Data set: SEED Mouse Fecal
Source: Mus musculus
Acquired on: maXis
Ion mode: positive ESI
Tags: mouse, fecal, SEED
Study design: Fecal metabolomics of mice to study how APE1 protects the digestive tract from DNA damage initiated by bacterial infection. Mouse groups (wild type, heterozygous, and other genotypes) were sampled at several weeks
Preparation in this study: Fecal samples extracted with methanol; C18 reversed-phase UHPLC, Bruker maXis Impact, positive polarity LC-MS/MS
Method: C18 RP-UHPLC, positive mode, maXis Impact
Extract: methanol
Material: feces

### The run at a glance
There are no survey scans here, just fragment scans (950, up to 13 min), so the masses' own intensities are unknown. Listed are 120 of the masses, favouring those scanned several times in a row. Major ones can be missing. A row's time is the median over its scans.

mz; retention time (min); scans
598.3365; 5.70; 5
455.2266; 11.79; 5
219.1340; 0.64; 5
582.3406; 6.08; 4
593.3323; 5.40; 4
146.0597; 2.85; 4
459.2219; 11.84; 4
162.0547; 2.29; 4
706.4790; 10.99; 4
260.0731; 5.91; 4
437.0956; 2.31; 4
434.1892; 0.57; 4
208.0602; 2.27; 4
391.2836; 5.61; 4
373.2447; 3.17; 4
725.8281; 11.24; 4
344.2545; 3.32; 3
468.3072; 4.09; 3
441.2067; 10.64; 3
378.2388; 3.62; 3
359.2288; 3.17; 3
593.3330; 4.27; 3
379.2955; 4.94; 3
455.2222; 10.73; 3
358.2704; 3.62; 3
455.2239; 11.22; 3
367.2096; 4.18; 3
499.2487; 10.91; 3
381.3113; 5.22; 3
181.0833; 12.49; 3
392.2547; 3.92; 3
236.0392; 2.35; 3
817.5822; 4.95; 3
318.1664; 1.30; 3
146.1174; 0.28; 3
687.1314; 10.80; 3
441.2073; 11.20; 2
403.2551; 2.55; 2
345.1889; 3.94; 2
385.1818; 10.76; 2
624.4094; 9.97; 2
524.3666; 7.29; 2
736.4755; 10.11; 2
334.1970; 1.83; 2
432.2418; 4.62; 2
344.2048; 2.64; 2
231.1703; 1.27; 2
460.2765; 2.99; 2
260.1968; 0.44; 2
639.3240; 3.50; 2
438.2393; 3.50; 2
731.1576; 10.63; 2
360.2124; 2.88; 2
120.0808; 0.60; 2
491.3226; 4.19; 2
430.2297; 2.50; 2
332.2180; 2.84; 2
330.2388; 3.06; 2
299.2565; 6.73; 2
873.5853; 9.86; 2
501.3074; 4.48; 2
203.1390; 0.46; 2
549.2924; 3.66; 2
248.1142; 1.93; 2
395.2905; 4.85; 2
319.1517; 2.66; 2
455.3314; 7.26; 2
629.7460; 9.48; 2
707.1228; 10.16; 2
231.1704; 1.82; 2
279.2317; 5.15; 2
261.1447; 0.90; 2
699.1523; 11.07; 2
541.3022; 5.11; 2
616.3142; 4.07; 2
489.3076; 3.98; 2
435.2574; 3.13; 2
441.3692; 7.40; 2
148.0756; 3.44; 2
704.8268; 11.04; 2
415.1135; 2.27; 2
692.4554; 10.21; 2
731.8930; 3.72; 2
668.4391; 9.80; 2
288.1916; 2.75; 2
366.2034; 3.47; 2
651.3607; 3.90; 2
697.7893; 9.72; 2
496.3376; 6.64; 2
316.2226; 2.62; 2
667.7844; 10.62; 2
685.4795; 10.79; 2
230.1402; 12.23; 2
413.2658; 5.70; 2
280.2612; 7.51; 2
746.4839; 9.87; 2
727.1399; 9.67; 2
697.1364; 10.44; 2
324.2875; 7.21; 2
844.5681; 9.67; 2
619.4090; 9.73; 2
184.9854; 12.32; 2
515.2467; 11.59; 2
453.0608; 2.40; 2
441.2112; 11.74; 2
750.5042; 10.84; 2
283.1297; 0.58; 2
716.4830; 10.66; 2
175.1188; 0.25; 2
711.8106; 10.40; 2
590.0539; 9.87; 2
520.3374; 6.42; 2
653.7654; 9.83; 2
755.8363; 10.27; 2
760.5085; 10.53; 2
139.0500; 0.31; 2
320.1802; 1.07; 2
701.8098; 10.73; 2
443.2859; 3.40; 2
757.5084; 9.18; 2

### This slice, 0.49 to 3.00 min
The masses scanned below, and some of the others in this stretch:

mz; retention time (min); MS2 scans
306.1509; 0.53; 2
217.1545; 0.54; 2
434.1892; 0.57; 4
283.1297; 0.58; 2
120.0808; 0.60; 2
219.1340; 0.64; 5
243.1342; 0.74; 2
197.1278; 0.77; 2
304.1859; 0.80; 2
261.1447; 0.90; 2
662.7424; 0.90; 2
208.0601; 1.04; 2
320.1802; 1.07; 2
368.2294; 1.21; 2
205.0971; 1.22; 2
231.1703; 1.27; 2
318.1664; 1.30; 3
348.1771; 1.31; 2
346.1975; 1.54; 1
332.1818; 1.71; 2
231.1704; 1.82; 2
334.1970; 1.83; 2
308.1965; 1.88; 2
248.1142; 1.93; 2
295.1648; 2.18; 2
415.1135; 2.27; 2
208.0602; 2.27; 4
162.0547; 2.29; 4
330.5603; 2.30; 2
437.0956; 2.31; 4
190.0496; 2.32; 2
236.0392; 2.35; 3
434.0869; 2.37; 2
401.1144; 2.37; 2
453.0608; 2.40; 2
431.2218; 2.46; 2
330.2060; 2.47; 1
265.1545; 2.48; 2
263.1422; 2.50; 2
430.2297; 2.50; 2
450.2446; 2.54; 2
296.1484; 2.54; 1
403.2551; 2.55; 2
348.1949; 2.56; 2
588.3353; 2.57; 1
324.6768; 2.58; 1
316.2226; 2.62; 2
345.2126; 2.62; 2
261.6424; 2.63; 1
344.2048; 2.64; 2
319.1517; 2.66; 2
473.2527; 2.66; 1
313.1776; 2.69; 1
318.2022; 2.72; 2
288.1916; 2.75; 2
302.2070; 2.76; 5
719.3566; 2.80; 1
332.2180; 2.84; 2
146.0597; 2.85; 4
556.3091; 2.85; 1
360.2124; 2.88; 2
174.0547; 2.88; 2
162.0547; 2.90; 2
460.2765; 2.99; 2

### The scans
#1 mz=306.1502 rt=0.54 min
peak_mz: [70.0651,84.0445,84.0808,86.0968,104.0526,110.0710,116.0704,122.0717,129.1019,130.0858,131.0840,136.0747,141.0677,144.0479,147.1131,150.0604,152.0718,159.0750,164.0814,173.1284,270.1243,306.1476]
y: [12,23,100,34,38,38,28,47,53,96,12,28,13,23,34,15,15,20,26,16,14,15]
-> Low-mass fragments fit 116.0704 C5H10NO2+, 86.0968 C5H12N+, 84.0808 C5H10N+, 84.0445 C4H6NO+, 70.0651 C4H8N+. Commonly read as 86.0968 (leucine or isoleucine immonium), 84.0808 (lysine or pipecolate immonium), 84.0445 (glutamate or glutamine fragment), though other structures fit. Candidate ion formulas, none certain: C12H24N3O4S+, score 0.31. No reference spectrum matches.

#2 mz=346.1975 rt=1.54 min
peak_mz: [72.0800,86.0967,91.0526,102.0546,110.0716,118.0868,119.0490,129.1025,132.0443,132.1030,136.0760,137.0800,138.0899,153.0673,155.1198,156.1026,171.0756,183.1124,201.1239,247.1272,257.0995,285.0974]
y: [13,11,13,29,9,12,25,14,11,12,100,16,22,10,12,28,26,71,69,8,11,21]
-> Tentatively Glu-Val-Val, CC(C)C(NC(=O)C(NC(=O)C(N)CCC(=O)O)C(C)C)C(=O)O or a related isomer (C15H27N3O6, [M+H]+). Estimated probability 0.50.
Chance of each structure for C15H27N3O6 [M+H]+:
- Glu-Val-Val, CC(C)C(NC(=O)C(NC(=O)C(N)CCC(=O)O)C(C)C)C(=O)O 0.41
- Val-Glu-Val, CC(C)C(N)C(=O)NC(CCC(=O)O)C(=O)NC(C(=O)O)C(C)C 0.05
- something else 0.54
Fragment ions:
- 247.1272 C10H19N2O5+
- 201.1239 C9H17N2O3+
- 183.1124 C9H15N2O2+
- 171.0756 C7H11N2O3+
- 156.1026 C8H14NO2+
- 138.0899 C8H12NO+
- 136.0760 C8H10NO+
- 132.1030 C6H14NO2+
- 132.0443 C8H6NO+
- 129.1025 C6H13N2O+
- 119.0490 C8H7O+
- 118.0868 C5H12NO2+
- 110.0716 C5H8N3+
- 102.0546 C4H8NO2+
- 91.0526 C7H7+
- 86.0967 C5H12N+
- 72.0800 C4H10N+

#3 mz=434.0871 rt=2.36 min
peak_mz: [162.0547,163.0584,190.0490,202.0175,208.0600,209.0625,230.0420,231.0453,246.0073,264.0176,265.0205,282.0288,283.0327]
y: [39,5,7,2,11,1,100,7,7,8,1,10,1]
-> Candidate ion formulas, none certain: C15H20N3O10S+, score 0.20. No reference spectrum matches.

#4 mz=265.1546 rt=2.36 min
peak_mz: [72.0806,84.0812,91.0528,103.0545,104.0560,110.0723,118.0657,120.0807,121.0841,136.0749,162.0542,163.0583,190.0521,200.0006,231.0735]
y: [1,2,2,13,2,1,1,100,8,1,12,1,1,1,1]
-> Likely Phenylalanylvaline, CC(C)C(NC(=O)C(N)Cc1ccccc1)C(=O)O or a close isomer (C14H20N2O3, [M+H]+). Estimated probability 0.76.
Fragment ions:
- 162.0542 C9H8NO2+
- 120.0807 C8H10N+
- 103.0545 C8H7+

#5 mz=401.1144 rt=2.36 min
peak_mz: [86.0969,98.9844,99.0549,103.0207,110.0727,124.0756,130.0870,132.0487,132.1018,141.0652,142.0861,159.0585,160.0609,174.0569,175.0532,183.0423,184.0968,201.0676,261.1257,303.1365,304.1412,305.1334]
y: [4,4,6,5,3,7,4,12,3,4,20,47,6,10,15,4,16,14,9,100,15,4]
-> Tentatively S-acetylphosphopantotheine, CC(=O)SCCNC(=O)CCNC(=O)C(O)C(C)(C)COP(=O)(O)O (C13H25N2O8PS, [M+H]+). Estimated probability 0.68.
Chance of each structure for C13H25N2O8PS [M+H]+:
- S-acetylphosphopantotheine, CC(=O)SCCNC(=O)CCNC(=O)C(O)C(C)(C)COP(=O)(O)O 0.68
- something else 0.32
Fragment ions:
- 303.1365 C13H23N2O4S+
- 184.0968 C9H14NO3+
- 175.0532 C6H11N2O2S+
- 174.0569 C7H12NO2S+
- 159.0585 C6H11N2OS+
- 142.0861 C7H12NO2+
- 132.0487 C5H10NOS+
- 124.0756 C7H10NO+
- 103.0207 C4H7OS+
- 99.0549 C4H7N2O+

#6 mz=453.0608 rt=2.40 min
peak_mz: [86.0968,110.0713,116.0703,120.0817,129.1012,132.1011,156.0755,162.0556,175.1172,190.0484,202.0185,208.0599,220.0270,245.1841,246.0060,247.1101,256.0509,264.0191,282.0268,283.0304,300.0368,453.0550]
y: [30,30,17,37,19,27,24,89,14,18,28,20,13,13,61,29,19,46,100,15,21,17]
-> Low-mass fragments fit 116.0703 C5H10NO2+, 86.0968 C5H12N+. Commonly read as 86.0968 (leucine or isoleucine immonium), though other structures fit. No confident formula. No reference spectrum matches.

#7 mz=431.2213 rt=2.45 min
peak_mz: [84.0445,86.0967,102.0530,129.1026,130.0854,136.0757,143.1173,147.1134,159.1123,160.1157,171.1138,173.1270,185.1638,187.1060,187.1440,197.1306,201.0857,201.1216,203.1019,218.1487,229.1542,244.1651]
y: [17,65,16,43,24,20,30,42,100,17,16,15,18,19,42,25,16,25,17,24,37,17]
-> Low-mass fragments fit 86.0967 C5H12N+, 84.0445 C4H6NO+. Commonly read as 86.0967 (leucine or isoleucine immonium), 84.0445 (glutamate or glutamine fragment), though other structures fit. No confident formula. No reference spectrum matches.

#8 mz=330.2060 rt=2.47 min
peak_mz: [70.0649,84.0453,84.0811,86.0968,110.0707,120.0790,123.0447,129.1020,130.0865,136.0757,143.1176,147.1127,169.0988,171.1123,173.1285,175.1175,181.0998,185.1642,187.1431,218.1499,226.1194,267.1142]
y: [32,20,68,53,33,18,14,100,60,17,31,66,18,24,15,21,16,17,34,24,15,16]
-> Low-mass fragments fit 86.0968 C5H12N+, 84.0811 C5H10N+, 84.0453 C4H6NO+, 70.0649 C4H8N+. Commonly read as 86.0968 (leucine or isoleucine immonium), 84.0811 (lysine or pipecolate immonium), 84.0453 (glutamate or glutamine fragment), though other structures fit. No confident formula. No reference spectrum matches.

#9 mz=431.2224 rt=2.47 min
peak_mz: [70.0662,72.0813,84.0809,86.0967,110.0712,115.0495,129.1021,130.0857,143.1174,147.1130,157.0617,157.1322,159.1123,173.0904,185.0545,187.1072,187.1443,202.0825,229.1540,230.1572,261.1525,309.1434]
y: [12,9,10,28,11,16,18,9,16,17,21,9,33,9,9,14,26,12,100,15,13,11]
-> Low-mass fragments fit 86.0967 C5H12N+, 84.0809 C5H10N+, 72.0813 C4H10N+, 70.0662 C4H8N+. Commonly read as 86.0967 (leucine or isoleucine immonium), though other structures fit. No confident formula. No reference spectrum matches.

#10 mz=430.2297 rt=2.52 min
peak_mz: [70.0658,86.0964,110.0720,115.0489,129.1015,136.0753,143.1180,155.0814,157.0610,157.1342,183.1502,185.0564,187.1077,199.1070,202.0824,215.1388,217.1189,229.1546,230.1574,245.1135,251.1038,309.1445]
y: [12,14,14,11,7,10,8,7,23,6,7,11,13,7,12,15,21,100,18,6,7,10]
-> Ion C18H32N5O7+, likely [M+H]+ of C18H31N5O7; structure open. Estimated probability 0.78.
Fragment ions:
- 309.1445 C15H21N2O5+
- 245.1135 C10H17N2O5+
- 229.1546 C11H21N2O3+
- 217.1189 C9H17N2O4+
- 215.1388 C10H19N2O3+
- 202.0824 C7H12N3O4+
- 199.1070 C9H15N2O3+
- 187.1077 C8H15N2O3+
- 185.0564 C7H9N2O4+
- 183.1502 C10H19N2O+
- 157.1342 C8H17N2O+
- 157.0610 C6H9N2O3+
- 155.0814 C7H11N2O2+
- 143.1180 C7H15N2O+
- 136.0753 C8H10NO+
- 129.1015 C6H13N2O+
- 115.0489 C4H7N2O2+
- 110.0720 C5H8N3+
- 86.0964 C5H12N+
- 70.0658 C4H8N+

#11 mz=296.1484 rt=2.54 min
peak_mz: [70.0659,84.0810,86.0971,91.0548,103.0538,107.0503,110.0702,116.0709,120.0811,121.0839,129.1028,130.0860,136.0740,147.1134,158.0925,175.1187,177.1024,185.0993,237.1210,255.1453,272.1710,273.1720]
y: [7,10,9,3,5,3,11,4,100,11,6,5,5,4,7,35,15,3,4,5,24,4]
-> Ion C15H22NO5+, likely [M+H]+ of C15H21NO5; structure open. A better scan would help confirm this. Estimated probability 0.74.
Fragment ions:
- 136.0740 C8H10NO+
- 130.0860 C6H12NO2+
- 120.0811 C8H10N+
- 116.0709 C5H10NO2+
- 103.0538 C8H7+
- 86.0971 C5H12N+
- 84.0810 C5H10N+
- 70.0659 C4H8N+

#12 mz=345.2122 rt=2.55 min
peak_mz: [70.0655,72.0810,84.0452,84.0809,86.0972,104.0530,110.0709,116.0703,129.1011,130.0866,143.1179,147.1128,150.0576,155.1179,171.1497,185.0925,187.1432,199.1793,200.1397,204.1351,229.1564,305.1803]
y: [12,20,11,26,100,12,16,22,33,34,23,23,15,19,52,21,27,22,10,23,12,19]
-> Ion C15H29N4O5+, likely [M+H]+ of C15H28N4O5; structure open. A better scan would help confirm this. Estimated probability 0.93.
Chance of each structure for C15H28N4O5 [M+H]+:
- Asn-Leu-Val, CC(C)CC(NC(=O)C(N)CC(N)=O)C(=O)NC(C(=O)O)C(C)C 0.06
- Asn-Ile-Val, CCC(C)C(NC(=O)C(N)CC(N)=O)C(=O)NC(C(=O)O)C(C)C 0.06
- something else 0.88
Fragment ions:
- 305.1803 C12H25N4O5+
- 200.1397 C9H18N3O2+
- 199.1793 C11H23N2O+
- 187.1432 C9H19N2O2+
- 185.0925 C8H13N2O3+
- 171.1497 C9H19N2O+
- 155.1179 C8H15N2O+
- 147.1128 C6H15N2O2+
- 143.1179 C7H15N2O+
- 130.0866 C6H12NO2+
- 129.1011 C6H13N2O+
- 116.0703 C5H10NO2+
- 110.0709 C5H8N3+
- 86.0972 C5H12N+
- 84.0809 C5H10N+
- 84.0452 C4H6NO+
- 72.0810 C4H10N+
- 70.0655 C4H8N+

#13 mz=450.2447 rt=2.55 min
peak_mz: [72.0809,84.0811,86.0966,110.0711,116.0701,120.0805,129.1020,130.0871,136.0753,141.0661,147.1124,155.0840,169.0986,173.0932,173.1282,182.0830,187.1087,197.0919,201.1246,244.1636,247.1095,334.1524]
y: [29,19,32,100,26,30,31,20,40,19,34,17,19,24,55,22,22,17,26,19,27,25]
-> Low-mass fragments fit 130.0871 C6H12NO2+, 120.0805 C8H10N+, 116.0701 C5H10NO2+, 86.0966 C5H12N+, 84.0811 C5H10N+, 72.0809 C4H10N+. Commonly read as 120.0805 (phenylalanine immonium), 86.0966 (leucine or isoleucine immonium), 84.0811 (lysine or pipecolate immonium), though other structures fit. No confident formula. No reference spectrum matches.

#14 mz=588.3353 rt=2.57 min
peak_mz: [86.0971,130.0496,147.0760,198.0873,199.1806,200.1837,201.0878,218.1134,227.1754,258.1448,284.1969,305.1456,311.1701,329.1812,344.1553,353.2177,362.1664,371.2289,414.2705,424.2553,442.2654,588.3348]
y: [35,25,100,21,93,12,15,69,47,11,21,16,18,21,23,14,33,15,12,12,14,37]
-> Tentative composition C25H46N7O9+. This ion alone may not settle the call. Estimated probability 0.65.
Fragment ions:
- 588.3348 C25H46N7O9+ (precursor)
- 442.2654 C20H36N5O6+
- 362.1664 C13H24N5O7+
- 344.1553 C13H22N5O6+
- 305.1456 C11H21N4O6+
- 284.1969 C14H26N3O3+
- 227.1754 C12H23N2O2+
- 199.1806 C11H23N2O+
- 198.0873 C8H12N3O3+
- 147.0760 C5H11N2O3+
- 130.0496 C5H8NO3+
- 86.0971 C5H12N+

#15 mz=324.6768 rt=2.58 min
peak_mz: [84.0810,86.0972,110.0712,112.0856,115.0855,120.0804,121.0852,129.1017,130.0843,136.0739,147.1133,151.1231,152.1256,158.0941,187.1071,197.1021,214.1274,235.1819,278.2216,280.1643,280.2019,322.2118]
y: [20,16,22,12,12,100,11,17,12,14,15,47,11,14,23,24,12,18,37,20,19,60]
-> Low-mass fragments fit 115.0855 C5H11N2O+, 86.0972 C5H12N+, 84.0810 C5H10N+. Commonly read as 86.0972 (leucine or isoleucine immonium), 84.0810 (lysine or pipecolate immonium), though other structures fit. No confident formula. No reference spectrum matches.

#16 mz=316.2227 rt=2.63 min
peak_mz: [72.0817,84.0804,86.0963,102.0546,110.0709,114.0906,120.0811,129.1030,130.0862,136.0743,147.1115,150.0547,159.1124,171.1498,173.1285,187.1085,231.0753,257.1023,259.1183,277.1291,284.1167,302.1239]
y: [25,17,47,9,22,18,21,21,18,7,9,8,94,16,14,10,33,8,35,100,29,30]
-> Ion C15H30N3O4+, likely [M+H]+ of C15H29N3O4; structure open. A better scan would help confirm this. Estimated probability 0.91.
Fragment ions:
- 187.1085 C8H15N2O3+
- 173.1285 C8H17N2O2+
- 171.1498 C9H19N2O+
- 159.1124 C7H15N2O2+
- 150.0547 C8H8NO2+
- 147.1115 C6H15N2O2+
- 136.0743 C8H10NO+
- 130.0862 C6H12NO2+
- 129.1030 C6H13N2O+
- 120.0811 C8H10N+
- 114.0906 C6H12NO+
- 110.0709 C5H8N3+
- 102.0546 C4H8NO2+
- 86.0963 C5H12N+
- 84.0804 C5H10N+
- 72.0817 C4H10N+

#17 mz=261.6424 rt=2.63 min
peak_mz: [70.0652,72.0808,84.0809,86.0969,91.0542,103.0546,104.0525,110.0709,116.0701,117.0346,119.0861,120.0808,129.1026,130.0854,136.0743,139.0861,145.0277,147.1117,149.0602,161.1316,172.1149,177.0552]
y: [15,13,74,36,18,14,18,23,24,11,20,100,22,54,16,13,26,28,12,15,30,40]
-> No confident formula. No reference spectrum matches.

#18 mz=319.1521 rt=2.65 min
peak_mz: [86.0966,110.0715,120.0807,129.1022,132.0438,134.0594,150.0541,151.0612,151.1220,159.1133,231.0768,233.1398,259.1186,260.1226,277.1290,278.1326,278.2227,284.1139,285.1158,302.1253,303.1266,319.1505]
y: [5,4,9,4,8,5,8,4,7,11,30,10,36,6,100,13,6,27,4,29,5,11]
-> Tentative composition C14H19N6O3+. A better scan would help confirm this. Estimated probability 0.72.
Fragment ions:
- 319.1505 C14H19N6O3+ (precursor)
- 302.1253 C14H16N5O3+
- 284.1139 C14H14N5O2+
- 277.1290 C13H17N4O3+
- 259.1186 C13H15N4O2+
- 233.1398 C12H17N4O+
- 231.0768 C12H11N2O3+
- 159.1133 C7H15N2O2+
- 151.1220 C9H15N2+
- 151.0612 C6H7N4O+
- 150.0541 C8H8NO2+
- 134.0594 C8H8NO+
- 132.0438 C8H6NO+
- 129.1022 C6H13N2O+
- 120.0807 C8H10N+
- 110.0715 C5H8N3+
- 86.0966 C5H12N+

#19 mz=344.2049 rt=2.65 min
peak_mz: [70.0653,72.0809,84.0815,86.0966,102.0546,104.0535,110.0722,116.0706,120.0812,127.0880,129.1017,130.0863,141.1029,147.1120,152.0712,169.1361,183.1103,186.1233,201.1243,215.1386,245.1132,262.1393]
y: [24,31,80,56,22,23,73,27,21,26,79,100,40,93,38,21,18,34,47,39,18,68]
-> Low-mass fragments fit 120.0812 C8H10N+, 116.0706 C5H10NO2+, 102.0546 C4H8NO2+, 86.0966 C5H12N+, 84.0815 C5H10N+, 72.0809 C4H10N+, 70.0653 C4H8N+. Commonly read as 120.0812 (phenylalanine immonium), 86.0966 (leucine or isoleucine immonium), 84.0815 (lysine or pipecolate immonium), though other structures fit. No confident formula. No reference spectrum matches.

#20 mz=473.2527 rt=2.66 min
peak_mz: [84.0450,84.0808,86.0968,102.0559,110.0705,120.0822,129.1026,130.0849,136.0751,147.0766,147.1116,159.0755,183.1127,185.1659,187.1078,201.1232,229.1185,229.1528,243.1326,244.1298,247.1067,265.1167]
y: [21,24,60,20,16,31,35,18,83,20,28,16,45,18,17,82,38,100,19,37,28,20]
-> Low-mass fragments fit 102.0559 C4H8NO2+, 86.0968 C5H12N+, 84.0808 C5H10N+, 84.0450 C4H6NO+. Commonly read as 86.0968 (leucine or isoleucine immonium), 84.0808 (lysine or pipecolate immonium), 84.0450 (glutamate or glutamine fragment), though other structures fit. No confident formula. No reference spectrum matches.

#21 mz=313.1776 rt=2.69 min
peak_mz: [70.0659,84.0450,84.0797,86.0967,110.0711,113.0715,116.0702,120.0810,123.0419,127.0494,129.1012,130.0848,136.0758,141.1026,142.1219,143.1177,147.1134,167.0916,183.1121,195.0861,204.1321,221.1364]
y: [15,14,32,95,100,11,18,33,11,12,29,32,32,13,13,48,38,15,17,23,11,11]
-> Tentative composition C15H25N2O5+. This ion alone may not settle the call. Estimated probability 0.63.
Fragment ions:
- 221.1364 C10H21O5+
- 183.1121 C9H15N2O2+
- 167.0916 C6H15O5+
- 147.1134 C6H15N2O2+
- 143.1177 C7H15N2O+
- 142.1219 C8H16NO+
- 141.1026 C7H13N2O+
- 136.0758 C8H10NO+
- 130.0848 C6H12NO2+
- 129.1012 C6H13N2O+
- 127.0494 C5H7N2O2+
- 120.0810 C8H10N+
- 116.0702 C5H10NO2+
- 113.0715 C5H9N2O+
- 86.0967 C5H12N+
- 84.0797 C5H10N+
- 84.0450 C4H6NO+
- 70.0659 C4H8N+

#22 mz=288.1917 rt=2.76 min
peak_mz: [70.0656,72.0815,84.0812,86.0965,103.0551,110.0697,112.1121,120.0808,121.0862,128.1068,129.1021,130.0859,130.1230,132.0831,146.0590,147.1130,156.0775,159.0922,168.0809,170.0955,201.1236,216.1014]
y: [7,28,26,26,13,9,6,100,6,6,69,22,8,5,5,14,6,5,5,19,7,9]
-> Ion C13H26N3O4+, likely [M+H]+ of C13H25N3O4; structure open. Estimated probability 0.86.
Fragment ions:
- 201.1236 C9H17N2O3+
- 170.0955 C12H12N+
- 159.0922 C10H11N2+
- 147.1130 C6H15N2O2+
- 146.0590 C9H8NO+
- 130.1230 C7H16NO+
- 130.0859 C6H12NO2+
- 129.1021 C6H13N2O+
- 128.1068 C7H14NO+
- 120.0808 C8H10N+
- 112.1121 C7H14N+
- 110.0697 C5H8N3+
- 103.0551 C8H7+
- 86.0965 C5H12N+
- 84.0812 C5H10N+
- 72.0815 C4H10N+
- 70.0656 C4H8N+

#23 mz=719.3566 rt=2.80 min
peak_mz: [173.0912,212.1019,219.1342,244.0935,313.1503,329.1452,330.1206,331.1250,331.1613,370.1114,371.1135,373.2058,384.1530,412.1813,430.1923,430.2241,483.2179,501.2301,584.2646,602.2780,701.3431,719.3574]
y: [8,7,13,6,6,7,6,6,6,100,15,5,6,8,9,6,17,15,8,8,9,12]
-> Candidate ion formulas, none certain: C33H55N2O15+, score 0.08. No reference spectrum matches.

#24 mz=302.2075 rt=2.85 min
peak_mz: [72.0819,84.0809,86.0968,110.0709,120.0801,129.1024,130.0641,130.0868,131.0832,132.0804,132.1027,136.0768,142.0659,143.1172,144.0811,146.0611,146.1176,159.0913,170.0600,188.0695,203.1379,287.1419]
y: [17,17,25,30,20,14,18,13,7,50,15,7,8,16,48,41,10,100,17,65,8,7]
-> Tentative composition C14H28N3O4+. Estimated probability 0.69.
Fragment ions:
- 203.1379 C9H19N2O3+
- 159.0913 C10H11N2+
- 146.1176 C7H16NO2+
- 146.0611 C9H8NO+
- 144.0811 C10H10N+
- 143.1172 C7H15N2O+
- 142.0659 C10H8N+
- 136.0768 C8H10NO+
- 132.1027 C6H14NO2+
- 132.0804 C9H10N+
- 130.0868 C6H12NO2+
- 130.0641 C9H8N+
- 129.1024 C6H13N2O+
- 120.0801 C8H10N+
- 110.0709 C5H8N3+
- 86.0968 C5H12N+
- 84.0809 C5H10N+
- 72.0819 C4H10N+

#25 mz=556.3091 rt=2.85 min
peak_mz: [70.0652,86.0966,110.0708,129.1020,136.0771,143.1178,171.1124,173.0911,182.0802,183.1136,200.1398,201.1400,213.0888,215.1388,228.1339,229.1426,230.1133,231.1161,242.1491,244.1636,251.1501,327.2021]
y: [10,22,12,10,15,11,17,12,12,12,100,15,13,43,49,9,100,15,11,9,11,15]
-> Tentative composition C24H42N7O8+. Estimated probability 0.54.
Fragment ions:
- 244.1636 C11H22N3O3+
- 242.1491 C11H20N3O3+
- 228.1339 C10H18N3O3+
- 215.1388 C10H19N2O3+
- 201.1400 C13H17N2+
- 200.1398 C9H18N3O2+
- 183.1136 C9H15N2O2+
- 182.0802 C9H12NO3+
- 173.0911 C7H13N2O3+
- 171.1124 C8H15N2O2+
- 143.1178 C7H15N2O+
- 129.1020 C6H13N2O+
- 110.0708 C5H8N3+
- 86.0966 C5H12N+
- 70.0652 C4H8N+

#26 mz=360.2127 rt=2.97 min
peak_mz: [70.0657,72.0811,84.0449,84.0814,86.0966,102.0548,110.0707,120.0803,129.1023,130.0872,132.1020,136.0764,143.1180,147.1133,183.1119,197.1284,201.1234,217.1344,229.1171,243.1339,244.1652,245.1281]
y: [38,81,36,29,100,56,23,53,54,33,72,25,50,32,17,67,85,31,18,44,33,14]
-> Tentative composition C16H30N3O6+. Estimated probability 0.54.
Chance of each structure for C16H29N3O6 [M+H]+:
- Ile-Glu-Val, CCC(C)C(N)C(=O)NC(CCC(=O)O)C(=O)NC(C(=O)O)C(C)C 0.15
- Val-Glu-Ile, CCC(C)C(NC(=O)C(CCC(=O)O)NC(=O)C(N)C(C)C)C(=O)O 0.07
- Glu-Val-Leu, CC(C)CC(NC(=O)C(NC(=O)C(N)CCC(=O)O)C(C)C)C(=O)O 0.07
- Val-Glu-Leu, CC(C)CC(NC(=O)C(CCC(=O)O)NC(=O)C(N)C(C)C)C(=O)O 0.06
- something else 0.65
Fragment ions:
- 245.1281 C14H17N2O2+
- 244.1652 C11H22N3O3+
- 243.1339 C11H19N2O4+
- 229.1171 C10H17N2O4+
- 217.1344 C13H17N2O+
- 201.1234 C9H17N2O3+
- 197.1284 C10H17N2O2+
- 183.1119 C9H15N2O2+
- 147.1133 C6H15N2O2+
- 143.1180 C7H15N2O+
- 136.0764 C8H10NO+
- 132.1020 C6H14NO2+
- 130.0872 C6H12NO2+
- 129.1023 C6H13N2O+
- 120.0803 C8H10N+
- 110.0707 C5H8N3+
- 102.0548 C4H8NO2+
- 86.0966 C5H12N+
- 84.0814 C5H10N+
- 84.0449 C4H6NO+
- 72.0811 C4H10N+
- 70.0657 C4H8N+

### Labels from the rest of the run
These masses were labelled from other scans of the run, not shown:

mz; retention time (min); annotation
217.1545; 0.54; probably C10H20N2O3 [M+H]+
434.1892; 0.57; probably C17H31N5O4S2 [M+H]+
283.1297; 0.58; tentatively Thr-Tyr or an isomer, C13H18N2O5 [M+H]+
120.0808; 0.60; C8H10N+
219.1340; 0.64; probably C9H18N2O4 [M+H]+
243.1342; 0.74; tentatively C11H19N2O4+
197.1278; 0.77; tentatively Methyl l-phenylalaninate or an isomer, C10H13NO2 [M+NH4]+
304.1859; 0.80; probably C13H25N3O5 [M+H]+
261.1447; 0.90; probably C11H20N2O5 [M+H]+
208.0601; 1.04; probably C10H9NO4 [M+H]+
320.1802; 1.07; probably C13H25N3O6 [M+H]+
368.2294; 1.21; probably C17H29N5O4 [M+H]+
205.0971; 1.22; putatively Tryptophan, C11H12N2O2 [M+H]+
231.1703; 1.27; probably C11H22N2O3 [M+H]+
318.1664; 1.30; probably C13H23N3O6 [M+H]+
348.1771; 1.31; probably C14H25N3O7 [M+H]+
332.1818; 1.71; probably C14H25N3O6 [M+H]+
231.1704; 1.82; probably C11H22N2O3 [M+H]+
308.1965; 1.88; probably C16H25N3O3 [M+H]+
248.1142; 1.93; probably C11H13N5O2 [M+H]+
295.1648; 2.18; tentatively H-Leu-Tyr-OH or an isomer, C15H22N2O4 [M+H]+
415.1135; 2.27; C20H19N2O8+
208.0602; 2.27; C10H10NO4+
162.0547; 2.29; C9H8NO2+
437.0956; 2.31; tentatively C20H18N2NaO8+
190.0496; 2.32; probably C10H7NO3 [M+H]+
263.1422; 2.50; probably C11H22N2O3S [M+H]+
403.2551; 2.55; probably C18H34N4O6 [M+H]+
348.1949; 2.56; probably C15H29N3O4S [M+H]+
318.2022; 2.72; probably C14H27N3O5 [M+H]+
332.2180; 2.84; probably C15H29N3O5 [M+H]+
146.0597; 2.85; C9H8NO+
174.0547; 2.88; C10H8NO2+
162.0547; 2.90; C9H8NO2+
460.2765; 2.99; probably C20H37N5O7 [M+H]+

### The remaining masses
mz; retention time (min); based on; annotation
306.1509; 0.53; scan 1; unlabelled
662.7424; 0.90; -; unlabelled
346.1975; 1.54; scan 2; tentatively Glu-Val-Val or an isomer, C15H27N3O6 [M+H]+
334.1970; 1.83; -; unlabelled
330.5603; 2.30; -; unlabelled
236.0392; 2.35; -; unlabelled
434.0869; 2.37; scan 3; unlabelled
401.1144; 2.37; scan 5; tentatively S-acetylphosphopantotheine, C13H25N2O8PS [M+H]+
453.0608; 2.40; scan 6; unlabelled
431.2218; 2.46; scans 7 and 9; unlabelled
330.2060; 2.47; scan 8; unlabelled
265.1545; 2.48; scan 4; likely Phenylalanylvaline or an isomer, C14H20N2O3 [M+H]+
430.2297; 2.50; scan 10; probably C18H31N5O7 [M+H]+
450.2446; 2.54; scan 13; unlabelled
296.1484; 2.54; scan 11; probably C15H21NO5 [M+H]+
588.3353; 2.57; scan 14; tentatively C25H46N7O9+
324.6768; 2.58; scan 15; unlabelled
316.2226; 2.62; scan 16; probably C15H29N3O4 [M+H]+
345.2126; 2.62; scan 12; probably C15H28N4O5 [M+H]+
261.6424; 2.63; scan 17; unlabelled
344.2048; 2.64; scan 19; unlabelled
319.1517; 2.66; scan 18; tentatively C14H19N6O3+
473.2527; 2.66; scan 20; unlabelled
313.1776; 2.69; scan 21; tentatively C15H25N2O5+
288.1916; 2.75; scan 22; probably C13H25N3O4 [M+H]+
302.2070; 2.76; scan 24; tentatively C14H28N3O4+
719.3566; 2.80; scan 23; unlabelled
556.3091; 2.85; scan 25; tentatively C24H42N7O8+
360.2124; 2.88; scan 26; tentatively C16H30N3O6+